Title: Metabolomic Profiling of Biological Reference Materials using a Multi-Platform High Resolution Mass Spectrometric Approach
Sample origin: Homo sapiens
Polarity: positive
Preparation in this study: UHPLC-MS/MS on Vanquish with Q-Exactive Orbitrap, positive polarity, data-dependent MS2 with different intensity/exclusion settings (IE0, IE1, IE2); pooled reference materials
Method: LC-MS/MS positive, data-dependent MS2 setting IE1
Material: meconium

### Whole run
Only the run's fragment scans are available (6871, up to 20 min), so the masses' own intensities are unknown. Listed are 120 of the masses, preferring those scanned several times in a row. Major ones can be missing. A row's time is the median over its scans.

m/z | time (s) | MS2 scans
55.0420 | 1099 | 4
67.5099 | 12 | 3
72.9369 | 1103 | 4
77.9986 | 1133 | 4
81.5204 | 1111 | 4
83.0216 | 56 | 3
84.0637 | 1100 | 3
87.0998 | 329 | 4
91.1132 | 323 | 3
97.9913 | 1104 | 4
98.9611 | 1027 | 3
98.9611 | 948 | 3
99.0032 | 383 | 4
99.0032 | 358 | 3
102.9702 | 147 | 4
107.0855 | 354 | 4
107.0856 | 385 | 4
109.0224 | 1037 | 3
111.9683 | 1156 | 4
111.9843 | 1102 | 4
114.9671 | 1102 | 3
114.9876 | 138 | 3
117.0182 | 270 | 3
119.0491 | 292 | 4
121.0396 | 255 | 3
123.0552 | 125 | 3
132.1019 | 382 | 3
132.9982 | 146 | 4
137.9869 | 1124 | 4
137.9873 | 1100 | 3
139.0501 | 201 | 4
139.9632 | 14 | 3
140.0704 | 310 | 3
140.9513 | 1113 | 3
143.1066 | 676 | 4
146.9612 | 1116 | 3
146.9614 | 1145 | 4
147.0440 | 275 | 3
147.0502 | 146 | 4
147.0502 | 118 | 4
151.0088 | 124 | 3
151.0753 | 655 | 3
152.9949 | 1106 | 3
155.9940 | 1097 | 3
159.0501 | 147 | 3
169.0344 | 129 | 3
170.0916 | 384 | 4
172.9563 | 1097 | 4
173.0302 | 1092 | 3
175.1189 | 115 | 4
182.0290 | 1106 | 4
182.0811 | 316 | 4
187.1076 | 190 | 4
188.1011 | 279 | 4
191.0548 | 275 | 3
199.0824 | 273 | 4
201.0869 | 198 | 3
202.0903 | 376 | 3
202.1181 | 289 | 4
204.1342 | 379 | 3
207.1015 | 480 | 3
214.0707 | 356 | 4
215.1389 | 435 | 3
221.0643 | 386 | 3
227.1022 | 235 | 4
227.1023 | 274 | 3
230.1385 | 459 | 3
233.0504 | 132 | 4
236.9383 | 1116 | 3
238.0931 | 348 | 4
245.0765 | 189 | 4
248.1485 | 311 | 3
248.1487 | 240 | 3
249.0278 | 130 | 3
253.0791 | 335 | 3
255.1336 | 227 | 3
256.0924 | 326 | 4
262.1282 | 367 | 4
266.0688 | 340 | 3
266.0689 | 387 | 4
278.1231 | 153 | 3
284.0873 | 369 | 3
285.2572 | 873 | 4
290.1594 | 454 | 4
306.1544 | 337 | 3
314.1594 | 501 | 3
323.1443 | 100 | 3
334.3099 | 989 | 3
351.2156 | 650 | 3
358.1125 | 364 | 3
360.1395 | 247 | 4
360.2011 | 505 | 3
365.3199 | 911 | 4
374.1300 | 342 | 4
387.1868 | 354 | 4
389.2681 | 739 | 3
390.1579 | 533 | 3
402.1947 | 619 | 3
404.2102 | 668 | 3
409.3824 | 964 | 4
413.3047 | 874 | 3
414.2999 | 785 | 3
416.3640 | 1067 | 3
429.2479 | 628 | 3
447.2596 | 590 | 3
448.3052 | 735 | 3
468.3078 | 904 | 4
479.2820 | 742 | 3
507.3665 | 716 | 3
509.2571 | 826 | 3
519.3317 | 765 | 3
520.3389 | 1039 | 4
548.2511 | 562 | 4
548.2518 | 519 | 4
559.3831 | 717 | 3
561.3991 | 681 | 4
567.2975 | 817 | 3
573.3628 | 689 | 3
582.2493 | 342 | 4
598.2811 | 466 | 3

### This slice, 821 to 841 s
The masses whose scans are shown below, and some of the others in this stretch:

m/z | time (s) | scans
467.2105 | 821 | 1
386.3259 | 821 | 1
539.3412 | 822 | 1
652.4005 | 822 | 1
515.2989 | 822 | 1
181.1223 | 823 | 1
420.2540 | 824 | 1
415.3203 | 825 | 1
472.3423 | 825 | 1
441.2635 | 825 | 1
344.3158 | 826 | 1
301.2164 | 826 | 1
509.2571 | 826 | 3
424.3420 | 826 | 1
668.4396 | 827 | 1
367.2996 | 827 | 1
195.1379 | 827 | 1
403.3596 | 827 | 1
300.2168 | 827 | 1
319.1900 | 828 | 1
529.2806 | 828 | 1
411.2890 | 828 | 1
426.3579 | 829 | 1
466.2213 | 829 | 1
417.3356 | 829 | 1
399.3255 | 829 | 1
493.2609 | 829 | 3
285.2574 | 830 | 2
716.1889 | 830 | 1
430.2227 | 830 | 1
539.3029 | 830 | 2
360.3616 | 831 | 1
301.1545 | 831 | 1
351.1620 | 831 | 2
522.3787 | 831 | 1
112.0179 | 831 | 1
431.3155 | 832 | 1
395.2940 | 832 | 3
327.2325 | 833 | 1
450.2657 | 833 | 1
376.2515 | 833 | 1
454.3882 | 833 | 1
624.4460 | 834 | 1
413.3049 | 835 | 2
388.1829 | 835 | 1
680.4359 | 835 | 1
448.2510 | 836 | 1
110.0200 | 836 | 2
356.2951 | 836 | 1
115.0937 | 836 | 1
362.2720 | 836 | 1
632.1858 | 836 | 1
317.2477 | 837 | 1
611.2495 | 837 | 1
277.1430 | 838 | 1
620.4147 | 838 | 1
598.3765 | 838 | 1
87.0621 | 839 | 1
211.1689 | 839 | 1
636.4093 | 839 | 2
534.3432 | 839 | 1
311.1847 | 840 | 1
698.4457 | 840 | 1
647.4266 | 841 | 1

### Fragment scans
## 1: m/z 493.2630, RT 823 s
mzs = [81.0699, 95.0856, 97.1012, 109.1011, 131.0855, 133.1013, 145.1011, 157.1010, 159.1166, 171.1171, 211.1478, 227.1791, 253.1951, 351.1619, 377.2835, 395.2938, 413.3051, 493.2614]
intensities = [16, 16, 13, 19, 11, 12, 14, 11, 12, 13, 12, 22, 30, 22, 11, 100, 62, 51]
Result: Best ion formula, uncertain: C27H41O6S+. Another ion of the same compound would help confirm this. Estimated probability 0.58.
Peaks: 81.0699 C6H9+ | 95.0856 C7H11+ | 97.1012 C7H13+ | 109.1011 C8H13+ | 131.0855 C10H11+ | 133.1013 C10H13+ | 145.1011 C11H13+ | 157.1010 C12H13+ | 159.1166 C12H15+ | 171.1171 C13H15+ | 211.1478 C16H19+ | 227.1791 C17H23+ | 253.1951 C19H25+ | 351.1619 C19H27O4S+ | 395.2938 C27H39O2+ (H2O4S lost) | 413.3051 C27H41O3+ (SO3 lost) | 493.2614 C27H41O6S+ (precursor)

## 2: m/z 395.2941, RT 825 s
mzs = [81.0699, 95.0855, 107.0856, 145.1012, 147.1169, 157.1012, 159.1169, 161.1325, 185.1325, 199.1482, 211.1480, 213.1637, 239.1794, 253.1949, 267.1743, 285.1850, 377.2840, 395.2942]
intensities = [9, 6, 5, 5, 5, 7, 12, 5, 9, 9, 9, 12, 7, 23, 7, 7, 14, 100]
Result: Composition C27H39O2+; not identified further. Estimated probability 1.00.
Peaks: 81.0699 C6H9+ | 95.0855 C7H11+ | 107.0856 C8H11+ | 145.1012 C11H13+ | 147.1169 C11H15+ | 157.1012 C12H13+ | 159.1169 C12H15+ | 161.1325 C12H17+ | 185.1325 C14H17+ | 199.1482 C15H19+ | 211.1480 C16H19+ | 213.1637 C16H21+ | 239.1794 C18H23+ | 253.1949 C19H25+ | 267.1743 C19H23O+ | 285.1850 C19H25O2+ | 377.2840 C27H37O+ (H2O lost) | 395.2942 C27H39O2+ (precursor)

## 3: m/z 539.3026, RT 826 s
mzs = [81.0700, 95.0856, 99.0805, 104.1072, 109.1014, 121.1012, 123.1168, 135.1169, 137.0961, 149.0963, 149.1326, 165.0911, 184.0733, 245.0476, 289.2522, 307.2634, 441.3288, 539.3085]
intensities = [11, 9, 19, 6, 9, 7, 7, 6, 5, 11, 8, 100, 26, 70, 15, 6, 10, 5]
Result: Small ions: 165.0911 C10H13O2+, 149.1326 C11H17+, 149.0963 C10H13O+, 137.0961 C9H13O+, 135.1169 C10H15+, 123.1168 C9H15+, 121.1012 C9H13+, 109.1014 C8H13+, 104.1072 C5H14NO+, 99.0805 C6H11O+, 95.0856 C7H11+, 81.0700 C6H9+. Candidate ion formulas, none certain: C31H44N2O4P+, score 0.40; C29H47O7S+, score 0.24. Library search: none.

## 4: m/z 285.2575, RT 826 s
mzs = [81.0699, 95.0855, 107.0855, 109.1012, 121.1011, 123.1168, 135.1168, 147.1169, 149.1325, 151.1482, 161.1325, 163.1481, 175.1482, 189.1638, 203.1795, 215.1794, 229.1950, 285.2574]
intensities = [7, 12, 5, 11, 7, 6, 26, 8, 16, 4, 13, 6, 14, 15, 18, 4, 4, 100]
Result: [M+H-2H2O]+ of C21H36O2; best candidate, uncertain: pregnanediol, CC(O)C1CCC2C3CCC4CC(O)CCC4(C)C3CCC12C. Estimated probability 0.52.
Structure candidates for C21H36O2 [M+H-2H2O]+, most likely first: pregnanediol, CC(O)C1CCC2C3CCC4CC(O)CCC4(C)C3CCC12C: 52% | other: 48%
Peaks: 81.0699 C6H9+ | 95.0855 C7H11+ | 107.0855 C8H11+ | 109.1012 C8H13+ | 121.1011 C9H13+ | 123.1168 C9H15+ | 135.1168 C10H15+ | 147.1169 C11H15+ | 149.1325 C11H17+ | 151.1482 C11H19+ | 161.1325 C12H17+ | 163.1481 C12H19+ | 175.1482 C13H19+ | 189.1638 C14H21+ (C7H12 lost) | 203.1795 C15H23+ (C6H10 lost) | 215.1794 C16H23+ (C5H10 lost) | 229.1950 C17H25+ (C4H8 lost) | 285.2574 C21H33+ (precursor)

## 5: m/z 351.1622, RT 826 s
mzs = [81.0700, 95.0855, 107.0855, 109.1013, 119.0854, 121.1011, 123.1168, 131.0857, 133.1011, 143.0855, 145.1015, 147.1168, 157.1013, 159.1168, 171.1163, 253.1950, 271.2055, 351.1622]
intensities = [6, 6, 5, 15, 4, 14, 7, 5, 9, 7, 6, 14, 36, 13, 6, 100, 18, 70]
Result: Best ion formula, uncertain: C19H27O4S+. Estimated probability 0.54.
Peaks: 81.0700 C6H9+ | 95.0855 C7H11+ | 107.0855 C8H11+ | 109.1013 C8H13+ | 119.0854 C9H11+ | 121.1011 C9H13+ | 123.1168 C9H15+ | 131.0857 C10H11+ | 133.1011 C10H13+ | 143.0855 C11H11+ | 145.1015 C11H13+ | 147.1168 C11H15+ | 157.1013 C12H13+ | 159.1168 C12H15+ | 171.1163 C13H15+ | 253.1950 C19H25+ (H2O4S lost) | 271.2055 C19H27O+ (SO3 lost) | 351.1622 C19H27O4S+ (precursor)

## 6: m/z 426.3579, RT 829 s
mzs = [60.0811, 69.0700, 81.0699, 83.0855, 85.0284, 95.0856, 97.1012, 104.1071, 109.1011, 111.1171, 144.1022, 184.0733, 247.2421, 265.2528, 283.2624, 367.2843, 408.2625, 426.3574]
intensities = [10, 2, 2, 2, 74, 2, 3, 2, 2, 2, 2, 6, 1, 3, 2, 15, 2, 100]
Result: Lipid: CAR 18:1 (C25H47NO4, [M+H]+).
Peaks: 60.0811 C3H10N+ | 85.0284 C4H5O2+ | 265.2528 C18H33O+ | 367.2843 C22H39O4+ (C3H9N lost) | 426.3574 C25H48NO4+ (precursor)

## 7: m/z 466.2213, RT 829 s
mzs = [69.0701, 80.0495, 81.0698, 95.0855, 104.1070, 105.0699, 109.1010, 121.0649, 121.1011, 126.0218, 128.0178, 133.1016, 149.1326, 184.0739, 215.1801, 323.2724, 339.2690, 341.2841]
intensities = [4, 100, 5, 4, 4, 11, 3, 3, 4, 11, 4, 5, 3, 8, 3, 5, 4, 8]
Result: Best ion formula, uncertain: C20H37NO9P+. A better scan would help confirm this. Estimated probability 0.71.
Peaks: 69.0701 C5H9+ | 80.0495 C5H6N+ | 81.0698 C6H9+ | 104.1070 C5H14NO+ | 105.0699 C8H9+ | 133.1016 C10H13+ | 184.0739 C5H15NO4P+

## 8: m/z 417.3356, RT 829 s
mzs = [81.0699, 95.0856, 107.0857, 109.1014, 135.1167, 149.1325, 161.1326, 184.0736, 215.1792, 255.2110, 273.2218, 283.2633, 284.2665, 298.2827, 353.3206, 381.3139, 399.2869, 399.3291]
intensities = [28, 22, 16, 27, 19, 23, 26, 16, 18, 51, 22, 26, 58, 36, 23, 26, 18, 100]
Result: Composition C27H45O3+; not identified further. Estimated probability 1.00.
Structure candidates for C27H44O3 [M+H]+, most likely first: Calcitriol, C=C1C(=CC=C2CCCC3(C)C2CCC3C(C)CCCC(C)(C)O)CC(O)CC1O: 25% | Secalciferol, C=C1CCC(O)CC1=CC=C1CCCC2(C)C1CCC2C(C)CCC(O)C(C)(C)O: 7% | other: 68%
Peaks: 81.0699 C6H9+ | 95.0856 C7H11+ | 107.0857 C8H11+ | 109.1014 C8H13+ | 135.1167 C10H15+ | 149.1325 C11H17+ | 161.1326 C12H17+ | 215.1792 C16H23+ | 255.2110 C19H27+ | 273.2218 C19H29O+ | 283.2633 C18H35O2+ | 353.3206 C26H41+ (CH2O2 + H2O lost) | 381.3139 C27H41O+ (2 H2O lost)

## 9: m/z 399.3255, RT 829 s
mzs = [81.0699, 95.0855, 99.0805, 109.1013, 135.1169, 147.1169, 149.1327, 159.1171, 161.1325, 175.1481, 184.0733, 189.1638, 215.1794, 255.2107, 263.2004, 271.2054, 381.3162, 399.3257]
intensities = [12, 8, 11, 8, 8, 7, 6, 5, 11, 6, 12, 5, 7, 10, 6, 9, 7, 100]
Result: Neutral losses: H2O to 381.3162. Small ions: 161.1325 C12H17+, 159.1171 C12H15+, 149.1327 C11H17+, 147.1169 C11H15+, 135.1169 C10H15+, 109.1013 C8H13+, 99.0805 C6H11O+, 95.0855 C7H11+, 81.0699 C6H9+. Formula: undetermined. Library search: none.

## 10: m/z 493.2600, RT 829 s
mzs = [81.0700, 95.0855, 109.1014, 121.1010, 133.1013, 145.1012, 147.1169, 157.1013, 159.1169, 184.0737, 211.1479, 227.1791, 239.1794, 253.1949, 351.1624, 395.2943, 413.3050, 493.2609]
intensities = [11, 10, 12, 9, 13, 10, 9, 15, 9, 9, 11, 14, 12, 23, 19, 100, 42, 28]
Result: Level 4: C27H41O6S+.
Peaks: 81.0700 C6H9+ | 95.0855 C7H11+ | 109.1014 C8H13+ | 121.1010 C9H13+ | 133.1013 C10H13+ | 145.1012 C11H13+ | 147.1169 C11H15+ | 157.1013 C12H13+ | 159.1169 C12H15+ | 211.1479 C16H19+ | 227.1791 C17H23+ | 239.1794 C18H23+ | 253.1949 C19H25+ | 351.1624 C19H27O4S+ | 395.2943 C27H39O2+ (H2O4S lost) | 413.3050 C27H41O3+ (SO3 lost) | 493.2609 C27H41O6S+ (precursor)

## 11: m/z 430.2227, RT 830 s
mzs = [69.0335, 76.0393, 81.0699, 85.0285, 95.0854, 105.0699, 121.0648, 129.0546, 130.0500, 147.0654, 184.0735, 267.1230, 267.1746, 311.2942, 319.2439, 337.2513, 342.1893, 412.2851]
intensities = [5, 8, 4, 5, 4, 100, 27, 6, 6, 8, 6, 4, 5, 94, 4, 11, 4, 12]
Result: Small ions: 147.0654 C6H11O4+, 130.0500 C5H8NO3+, 129.0546 C6H9O3+, 121.0648 C8H9O+, 105.0699 C8H9+, 76.0393 C2H6NO2+. Formula: undetermined. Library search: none.

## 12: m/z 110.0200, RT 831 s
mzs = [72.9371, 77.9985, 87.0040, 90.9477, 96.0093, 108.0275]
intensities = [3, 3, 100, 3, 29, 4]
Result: Likely inorganic or metal-containing ion. Estimated probability 0.92.

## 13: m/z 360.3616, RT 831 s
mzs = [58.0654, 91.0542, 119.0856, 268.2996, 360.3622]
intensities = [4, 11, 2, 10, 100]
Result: [M]+ of C25H46N: Cetalkonium, CCCCCCCCCCCCCCCC[N+](C)(C)Cc1ccccc1, or an isomer much like it. Estimated probability 0.97.
Peaks: 58.0654 C3H8N+ | 91.0542 C7H7+ | 119.0856 C9H11+ | 268.2996 C18H38N+ (C7H8 lost) | 360.3622 C25H46N+ (precursor)

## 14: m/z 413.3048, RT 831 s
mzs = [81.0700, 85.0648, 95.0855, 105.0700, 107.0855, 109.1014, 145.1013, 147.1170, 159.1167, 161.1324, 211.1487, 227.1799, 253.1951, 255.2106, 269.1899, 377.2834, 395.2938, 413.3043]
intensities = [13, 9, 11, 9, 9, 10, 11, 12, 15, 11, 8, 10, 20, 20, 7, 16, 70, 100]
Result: Level 3: related to the [M+H-2H2O]+ ion of 5beta-Bufol, CC(CCCC(C)(O)CO)C1CCC2C3C(O)CC4CC(O)CCC4(C)C3CC(O)C12C, with -H4 (-4.0313 Da). 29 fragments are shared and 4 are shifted. That gives C27H41O3+. Treat the relationship as a lead only.
Peaks: 95.0855 C7H11+ | 105.0700 C8H9+ | 107.0855 C8H11+ | 109.1014 C8H13+ | 145.1013 C11H13+ | 147.1170 C11H15+ | 159.1167 C12H15+ | 161.1324 C12H17+ | 211.1487 C16H19+ | 227.1799 C17H23+ | 253.1951 C19H25+ | 255.2106 C19H27+ | 269.1899 C19H25O+ | 377.2834 C27H37O+ (2 H2O lost) | 395.2938 C27H39O2+ (H2O lost) | 413.3043 C27H41O3+ (precursor)

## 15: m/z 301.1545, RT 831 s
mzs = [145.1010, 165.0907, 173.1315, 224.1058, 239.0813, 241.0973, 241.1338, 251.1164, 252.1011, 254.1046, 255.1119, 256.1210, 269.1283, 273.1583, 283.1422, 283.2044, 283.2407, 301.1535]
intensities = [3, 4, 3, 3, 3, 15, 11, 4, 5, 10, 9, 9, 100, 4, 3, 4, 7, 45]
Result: Ion C17H21N2O3+, likely [M+H]+ of C17H20N2O3; structure open. Estimated probability 0.84.
Peaks: 165.0907 C10H13O2+ | 241.0973 C14H13N2O2+ (C3H8O lost) | 241.1338 C15H17N2O+ (C2H4O2 lost) | 252.1011 C16H14NO2+ | 255.1119 C15H15N2O2+ (C2H6O lost) | 269.1283 C16H17N2O2+ (CH4O lost) | 301.1535 C17H21N2O3+ (precursor)

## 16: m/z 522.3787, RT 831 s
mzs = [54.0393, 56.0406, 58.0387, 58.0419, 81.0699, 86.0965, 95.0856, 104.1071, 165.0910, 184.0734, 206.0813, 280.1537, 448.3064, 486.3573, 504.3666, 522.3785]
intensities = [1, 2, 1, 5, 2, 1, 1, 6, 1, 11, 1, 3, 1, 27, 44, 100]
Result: Formula only (level 4): C30H51NO6, [M+H]+.
Peaks: 104.1071 C5H14NO+ | 280.1537 C15H22NO4+ | 486.3573 C30H48NO4+ (2 H2O lost) | 504.3666 C30H50NO5+ (H2O lost) | 522.3785 C30H52NO6+ (precursor)

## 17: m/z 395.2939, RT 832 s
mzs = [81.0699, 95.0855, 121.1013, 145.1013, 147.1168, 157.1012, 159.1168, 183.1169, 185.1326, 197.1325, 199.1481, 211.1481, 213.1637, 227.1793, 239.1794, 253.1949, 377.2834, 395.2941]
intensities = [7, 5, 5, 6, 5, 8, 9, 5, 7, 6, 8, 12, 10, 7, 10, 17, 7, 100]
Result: Composition C27H39O2+; not identified further. Estimated probability 0.99. Class: Steroids and steroid derivatives. Possibly formed in the source.
Peaks: 81.0699 C6H9+ | 95.0855 C7H11+ | 121.1013 C9H13+ | 145.1013 C11H13+ | 147.1168 C11H15+ | 157.1012 C12H13+ | 159.1168 C12H15+ | 183.1169 C14H15+ | 185.1326 C14H17+ | 197.1325 C15H17+ | 199.1481 C15H19+ | 211.1481 C16H19+ | 213.1637 C16H21+ | 227.1793 C17H23+ | 239.1794 C18H23+ | 253.1949 C19H25+ | 377.2834 C27H37O+ (H2O lost) | 395.2941 C27H39O2+ (precursor)

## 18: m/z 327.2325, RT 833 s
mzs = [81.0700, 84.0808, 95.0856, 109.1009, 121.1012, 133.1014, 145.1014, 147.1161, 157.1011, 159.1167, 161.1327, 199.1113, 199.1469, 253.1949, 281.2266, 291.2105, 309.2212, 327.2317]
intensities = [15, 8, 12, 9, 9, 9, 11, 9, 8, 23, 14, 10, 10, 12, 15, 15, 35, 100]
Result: Neutral losses: H2O to 309.2212, 2 H2O to 291.2105, CH2O2 to 281.2266. Small ions: 161.1327 C12H17+, 159.1167 C12H15+, 157.1011 C12H13+, 145.1014 C11H13+, 133.1014 C10H13+, 121.1012 C9H13+, 109.1009 C8H13+, 95.0856 C7H11+, 84.0808 C5H10N+, 81.0700 C6H9+. Commonly read as 84.0808 (lysine or pipecolate immonium), though other structures fit. Formula: undetermined. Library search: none.

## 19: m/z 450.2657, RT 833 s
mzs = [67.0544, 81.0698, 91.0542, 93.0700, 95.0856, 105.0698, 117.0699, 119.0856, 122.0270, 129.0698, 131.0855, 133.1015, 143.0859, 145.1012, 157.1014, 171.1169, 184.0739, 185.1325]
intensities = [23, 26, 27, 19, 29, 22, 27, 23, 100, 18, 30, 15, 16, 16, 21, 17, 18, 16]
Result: Small ions: 171.1169 C13H15+, 157.1014 C12H13+, 145.1012 C11H13+, 143.0859 C11H11+, 133.1015 C10H13+, 131.0855 C10H11+, 129.0698 C10H9+, 119.0856 C9H11+, 117.0699 C9H9+, 105.0698 C8H9+, 95.0856 C7H11+, 93.0700 C7H9+, 91.0542 C7H7+, 81.0698 C6H9+, 67.0544 C5H7+. Commonly read as 91.0542 (benzyl or tropylium), though other structures fit. Candidate ion formulas, none certain: C25H40NO4S+, score 0.29. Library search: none.

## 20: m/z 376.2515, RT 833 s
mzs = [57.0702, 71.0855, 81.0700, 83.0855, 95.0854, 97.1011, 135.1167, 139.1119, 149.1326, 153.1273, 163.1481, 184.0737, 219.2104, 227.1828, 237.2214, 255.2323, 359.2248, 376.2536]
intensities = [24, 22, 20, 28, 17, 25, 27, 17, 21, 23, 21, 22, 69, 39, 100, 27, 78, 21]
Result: Ion C19H38NO4S+, likely [M+H]+ of C19H37NO4S; structure open. Estimated probability 0.92.
Peaks: 57.0702 C4H9+ | 71.0855 C5H11+ | 81.0700 C6H9+ | 83.0855 C6H11+ | 95.0854 C7H11+ | 97.1011 C7H13+ | 135.1167 C10H15+ | 139.1119 C9H15O+ | 149.1326 C11H17+ | 153.1273 C10H17O+ | 163.1481 C12H19+ | 219.2104 C16H27+ | 227.1828 C14H27S+ | 237.2214 C16H29O+ | 255.2323 C16H31O2+ | 359.2248 C19H35O4S+ (NH3 lost) | 376.2536 C19H38NO4S+ (precursor)

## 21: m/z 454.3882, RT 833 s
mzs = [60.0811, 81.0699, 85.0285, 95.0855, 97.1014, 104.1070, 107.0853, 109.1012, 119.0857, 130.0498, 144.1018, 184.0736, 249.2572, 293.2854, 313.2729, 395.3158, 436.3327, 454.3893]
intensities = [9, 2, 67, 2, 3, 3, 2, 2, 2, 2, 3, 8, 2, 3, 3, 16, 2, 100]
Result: CAR 20:1, C27H51NO4, [M+H]+; acylcarnitine by its class-specific fragments.
Peaks: 60.0811 C3H10N+ | 85.0285 C4H5O2+ | 97.1014 C7H13+ | 104.1070 C5H14NO+ | 144.1018 C7H14NO2+ | 395.3158 C24H43O4+ (C3H9N lost) | 454.3893 C27H52NO4+ (precursor)

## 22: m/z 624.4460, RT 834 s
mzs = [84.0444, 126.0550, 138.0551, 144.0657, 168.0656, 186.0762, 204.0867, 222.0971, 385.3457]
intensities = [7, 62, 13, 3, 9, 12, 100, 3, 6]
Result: Ion C35H62NO8+, likely [M+H]+ of C35H61NO8; structure open. Estimated probability 0.70.
Peaks: 84.0444 C4H6NO+ | 126.0550 C6H8NO2+ | 138.0551 C7H8NO2+ | 168.0656 C8H10NO3+ | 186.0762 C8H12NO4+ | 204.0867 C8H14NO5+ | 385.3457 C27H45O+

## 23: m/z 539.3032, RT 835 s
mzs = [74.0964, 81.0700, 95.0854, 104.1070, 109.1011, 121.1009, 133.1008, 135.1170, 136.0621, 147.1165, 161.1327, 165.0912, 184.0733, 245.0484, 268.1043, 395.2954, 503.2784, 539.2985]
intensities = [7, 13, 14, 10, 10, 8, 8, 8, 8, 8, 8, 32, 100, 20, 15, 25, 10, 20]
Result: Small ions: 165.0912 C10H13O2+, 161.1327 C12H17+, 147.1165 C11H15+, 136.0621 C5H6N5+, 135.1170 C10H15+, 133.1008 C10H13+, 121.1009 C9H13+, 109.1011 C8H13+, 104.1070 C5H14NO+, 95.0854 C7H11+, 81.0700 C6H9+, 74.0964 C4H12N+. Formula: undetermined. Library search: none.

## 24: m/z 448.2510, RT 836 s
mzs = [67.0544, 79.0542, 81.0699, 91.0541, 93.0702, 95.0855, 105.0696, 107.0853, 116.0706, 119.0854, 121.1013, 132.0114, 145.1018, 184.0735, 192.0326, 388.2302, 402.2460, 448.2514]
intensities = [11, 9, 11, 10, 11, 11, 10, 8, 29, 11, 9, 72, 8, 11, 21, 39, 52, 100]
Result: Formula C25H37NO4S ([M+H]+), rings plus double bonds: 8. No structure assigned.
Peaks: 67.0544 C5H7+ | 79.0542 C6H7+ | 81.0699 C6H9+ | 91.0541 C7H7+ | 93.0702 C7H9+ | 95.0855 C7H11+ | 105.0696 C8H9+ | 107.0853 C8H11+ | 116.0706 C5H10NO2+ | 119.0854 C9H11+ | 121.1013 C9H13+ | 132.0114 C4H6NO2S+ | 145.1018 C11H13+ | 192.0326 C6H10NO4S+ | 388.2302 C23H34NO2S+ (C2H4O2 lost) | 402.2460 C24H36NO2S+ (CH2O2 lost) | 448.2514 C25H38NO4S+ (precursor)

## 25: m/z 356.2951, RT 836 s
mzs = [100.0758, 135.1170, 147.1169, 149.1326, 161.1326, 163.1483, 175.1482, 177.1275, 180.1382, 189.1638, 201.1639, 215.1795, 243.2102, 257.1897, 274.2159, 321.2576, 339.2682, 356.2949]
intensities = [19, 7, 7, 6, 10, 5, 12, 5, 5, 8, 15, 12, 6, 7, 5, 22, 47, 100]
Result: Ion C24H38NO+, likely [M+H-2H2O]+ of C24H41NO3; structure open. Estimated probability 0.77. Class: Steroids and steroid derivatives.
Structure candidates, most likely first: CC(CCC(N)=O)C1CCC2C3C(O)CC4CC(O)CCC4(C)C3CCC12C as [M+H-2H2O]+: 16% | CC(CCC(N)=O)C1CCC2C3CC(O)C4CC(O)CCC4(C)C3CCC12C as [M+H-2H2O]+ (in silico): 11% | CC(CCC(N)=O)C1CCC2C3=CCC4CC(O)CCC4(C)C3CCC21C as [M+H-H2O]+: 10% | other: 63%
Peaks: 100.0758 C5H10NO+ | 135.1170 C10H15+ | 147.1169 C11H15+ | 149.1326 C11H17+ | 161.1326 C12H17+ | 163.1483 C12H19+ | 175.1482 C13H19+ | 177.1275 C12H17O+ | 180.1382 C11H18NO+ | 189.1638 C14H21+ | 201.1639 C15H21+ | 215.1795 C16H23+ | 243.2102 C18H27+ | 257.1897 C18H25O+ (C6H13N lost) | 274.2159 C18H28NO+ (C6H10 lost) | 321.2576 C24H33+ (H2O + NH3 lost) | 339.2682 C24H35O+ (NH3 lost) | 356.2949 C24H38NO+ (precursor)

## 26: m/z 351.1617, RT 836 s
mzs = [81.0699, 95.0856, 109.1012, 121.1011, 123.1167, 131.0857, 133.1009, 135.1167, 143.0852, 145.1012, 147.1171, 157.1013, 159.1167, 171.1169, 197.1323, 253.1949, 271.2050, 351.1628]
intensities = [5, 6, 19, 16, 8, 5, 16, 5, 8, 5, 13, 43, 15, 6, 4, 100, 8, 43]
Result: Best ion formula, uncertain: C19H27O4S+. Estimated probability 0.54.
Peaks: 81.0699 C6H9+ | 95.0856 C7H11+ | 109.1012 C8H13+ | 121.1011 C9H13+ | 123.1167 C9H15+ | 131.0857 C10H11+ | 133.1009 C10H13+ | 135.1167 C10H15+ | 143.0852 C11H11+ | 145.1012 C11H13+ | 147.1171 C11H15+ | 157.1013 C12H13+ | 159.1167 C12H15+ | 171.1169 C13H15+ | 197.1323 C15H17+ | 253.1949 C19H25+ (H2O4S lost) | 271.2050 C19H27O+ (SO3 lost) | 351.1628 C19H27O4S+ (precursor)

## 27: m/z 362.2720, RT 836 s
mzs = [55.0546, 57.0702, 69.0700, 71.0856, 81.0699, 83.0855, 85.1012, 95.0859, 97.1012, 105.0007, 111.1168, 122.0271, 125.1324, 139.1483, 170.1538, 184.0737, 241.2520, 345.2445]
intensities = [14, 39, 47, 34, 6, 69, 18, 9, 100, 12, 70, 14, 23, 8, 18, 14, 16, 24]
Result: Ion C19H40NO3S+, likely [M+H]+ of C19H39NO3S; structure open. Estimated probability 0.98.
Peaks: 55.0546 C4H7+ | 57.0702 C4H9+ | 69.0700 C5H9+ | 71.0856 C5H11+ | 81.0699 C6H9+ | 83.0855 C6H11+ | 85.1012 C6H13+ | 95.0859 C7H11+ | 97.1012 C7H13+ | 105.0007 C3H5O2S+ | 111.1168 C8H15+ | 122.0271 C3H8NO2S+ | 125.1324 C9H17+ | 139.1483 C10H19+ | 170.1538 C10H20NO+ | 241.2520 C16H33O+ | 345.2445 C19H37O3S+ (NH3 lost)

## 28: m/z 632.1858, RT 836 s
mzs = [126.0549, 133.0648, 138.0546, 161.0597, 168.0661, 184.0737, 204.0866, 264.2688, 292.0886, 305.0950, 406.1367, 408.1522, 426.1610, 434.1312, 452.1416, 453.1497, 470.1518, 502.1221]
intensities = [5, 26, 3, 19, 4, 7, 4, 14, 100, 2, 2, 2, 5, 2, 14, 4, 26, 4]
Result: Small ions: 126.0549 C6H8NO2+. Formula: undetermined. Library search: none.

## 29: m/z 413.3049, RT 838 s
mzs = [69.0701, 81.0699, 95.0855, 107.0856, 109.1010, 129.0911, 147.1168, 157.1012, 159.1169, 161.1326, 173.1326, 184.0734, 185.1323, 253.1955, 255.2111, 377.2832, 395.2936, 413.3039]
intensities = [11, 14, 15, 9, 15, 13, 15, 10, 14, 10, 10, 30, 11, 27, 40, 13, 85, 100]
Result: Neutral losses: H2O to 395.2936, 2 H2O to 377.2832. Small ions: 173.1326 C13H17+, 161.1326 C12H17+, 159.1169 C12H15+, 157.1012 C12H13+, 147.1168 C11H15+, 129.0911 C7H13O2+, 109.1010 C8H13+, 107.0856 C8H11+, 95.0855 C7H11+, 81.0699 C6H9+, 69.0701 C5H9+. Formula: undetermined. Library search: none.

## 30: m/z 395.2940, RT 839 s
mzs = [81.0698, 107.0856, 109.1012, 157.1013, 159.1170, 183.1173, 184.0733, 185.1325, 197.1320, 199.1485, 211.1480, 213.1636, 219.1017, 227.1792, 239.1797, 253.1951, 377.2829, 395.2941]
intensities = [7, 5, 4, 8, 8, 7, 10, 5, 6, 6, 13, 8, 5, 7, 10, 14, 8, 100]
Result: Neutral losses: H2O to 377.2829. Small ions: 159.1170 C12H15+, 157.1013 C12H13+, 109.1012 C8H13+, 107.0856 C8H11+, 81.0698 C6H9+. Formula: undetermined. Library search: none.

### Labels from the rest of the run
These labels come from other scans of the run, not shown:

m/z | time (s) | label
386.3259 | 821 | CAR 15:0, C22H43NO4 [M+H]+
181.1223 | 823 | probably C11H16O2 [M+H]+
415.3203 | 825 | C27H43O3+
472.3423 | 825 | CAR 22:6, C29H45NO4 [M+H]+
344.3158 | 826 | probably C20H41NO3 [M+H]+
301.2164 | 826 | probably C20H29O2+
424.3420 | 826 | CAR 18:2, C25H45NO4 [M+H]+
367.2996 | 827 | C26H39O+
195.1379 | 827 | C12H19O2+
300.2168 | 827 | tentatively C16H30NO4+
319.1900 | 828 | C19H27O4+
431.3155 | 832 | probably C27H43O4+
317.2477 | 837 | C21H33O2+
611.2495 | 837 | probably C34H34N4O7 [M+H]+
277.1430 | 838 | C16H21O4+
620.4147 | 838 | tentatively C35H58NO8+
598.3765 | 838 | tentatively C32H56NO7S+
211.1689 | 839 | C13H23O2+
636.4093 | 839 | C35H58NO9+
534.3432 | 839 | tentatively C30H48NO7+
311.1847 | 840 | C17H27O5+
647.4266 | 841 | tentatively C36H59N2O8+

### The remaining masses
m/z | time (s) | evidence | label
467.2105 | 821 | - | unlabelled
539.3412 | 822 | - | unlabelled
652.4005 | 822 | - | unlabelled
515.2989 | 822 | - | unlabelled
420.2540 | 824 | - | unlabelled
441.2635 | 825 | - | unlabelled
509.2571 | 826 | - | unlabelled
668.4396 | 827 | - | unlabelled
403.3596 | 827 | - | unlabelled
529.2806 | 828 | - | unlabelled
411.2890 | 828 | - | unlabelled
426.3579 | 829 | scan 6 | CAR 18:1, C25H47NO4 [M+H]+
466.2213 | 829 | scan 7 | tentatively C20H37NO9P+
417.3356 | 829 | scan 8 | C27H45O3+
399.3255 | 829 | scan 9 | unlabelled
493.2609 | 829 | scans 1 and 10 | tentatively C27H41O6S+
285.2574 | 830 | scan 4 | tentatively pregnanediol, C21H36O2 [M+H-2H2O]+
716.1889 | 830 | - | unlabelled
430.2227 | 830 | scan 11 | unlabelled
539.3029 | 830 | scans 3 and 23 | unlabelled
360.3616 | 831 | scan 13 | Cetalkonium or an isomer, C25H46N [M]+, usually a lab contaminant
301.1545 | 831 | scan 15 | probably C17H20N2O3 [M+H]+
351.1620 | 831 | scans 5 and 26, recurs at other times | tentatively C19H27O4S+ (perhaps background, or a peak's tail)
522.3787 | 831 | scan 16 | probably C30H51NO6 [M+H]+
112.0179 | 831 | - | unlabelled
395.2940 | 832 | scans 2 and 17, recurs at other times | C27H39O2+ (perhaps background, or a peak's tail)
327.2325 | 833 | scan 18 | unlabelled
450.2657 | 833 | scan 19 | unlabelled
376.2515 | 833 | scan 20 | probably C19H37NO4S [M+H]+
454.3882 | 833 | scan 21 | CAR 20:1, C27H51NO4 [M+H]+
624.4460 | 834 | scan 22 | probably C35H61NO8 [M+H]+
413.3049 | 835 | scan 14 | C27H41O3+
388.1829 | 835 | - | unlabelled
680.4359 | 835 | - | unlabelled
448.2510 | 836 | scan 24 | probably C25H37NO4S [M+H]+
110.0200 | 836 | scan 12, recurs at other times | probably an inorganic or metal-containing ion (perhaps background, or a peak's tail)
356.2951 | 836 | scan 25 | probably C24H41NO3 [M+H-2H2O]+
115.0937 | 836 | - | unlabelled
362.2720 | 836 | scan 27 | probably C19H39NO3S [M+H]+
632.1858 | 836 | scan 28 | unlabelled
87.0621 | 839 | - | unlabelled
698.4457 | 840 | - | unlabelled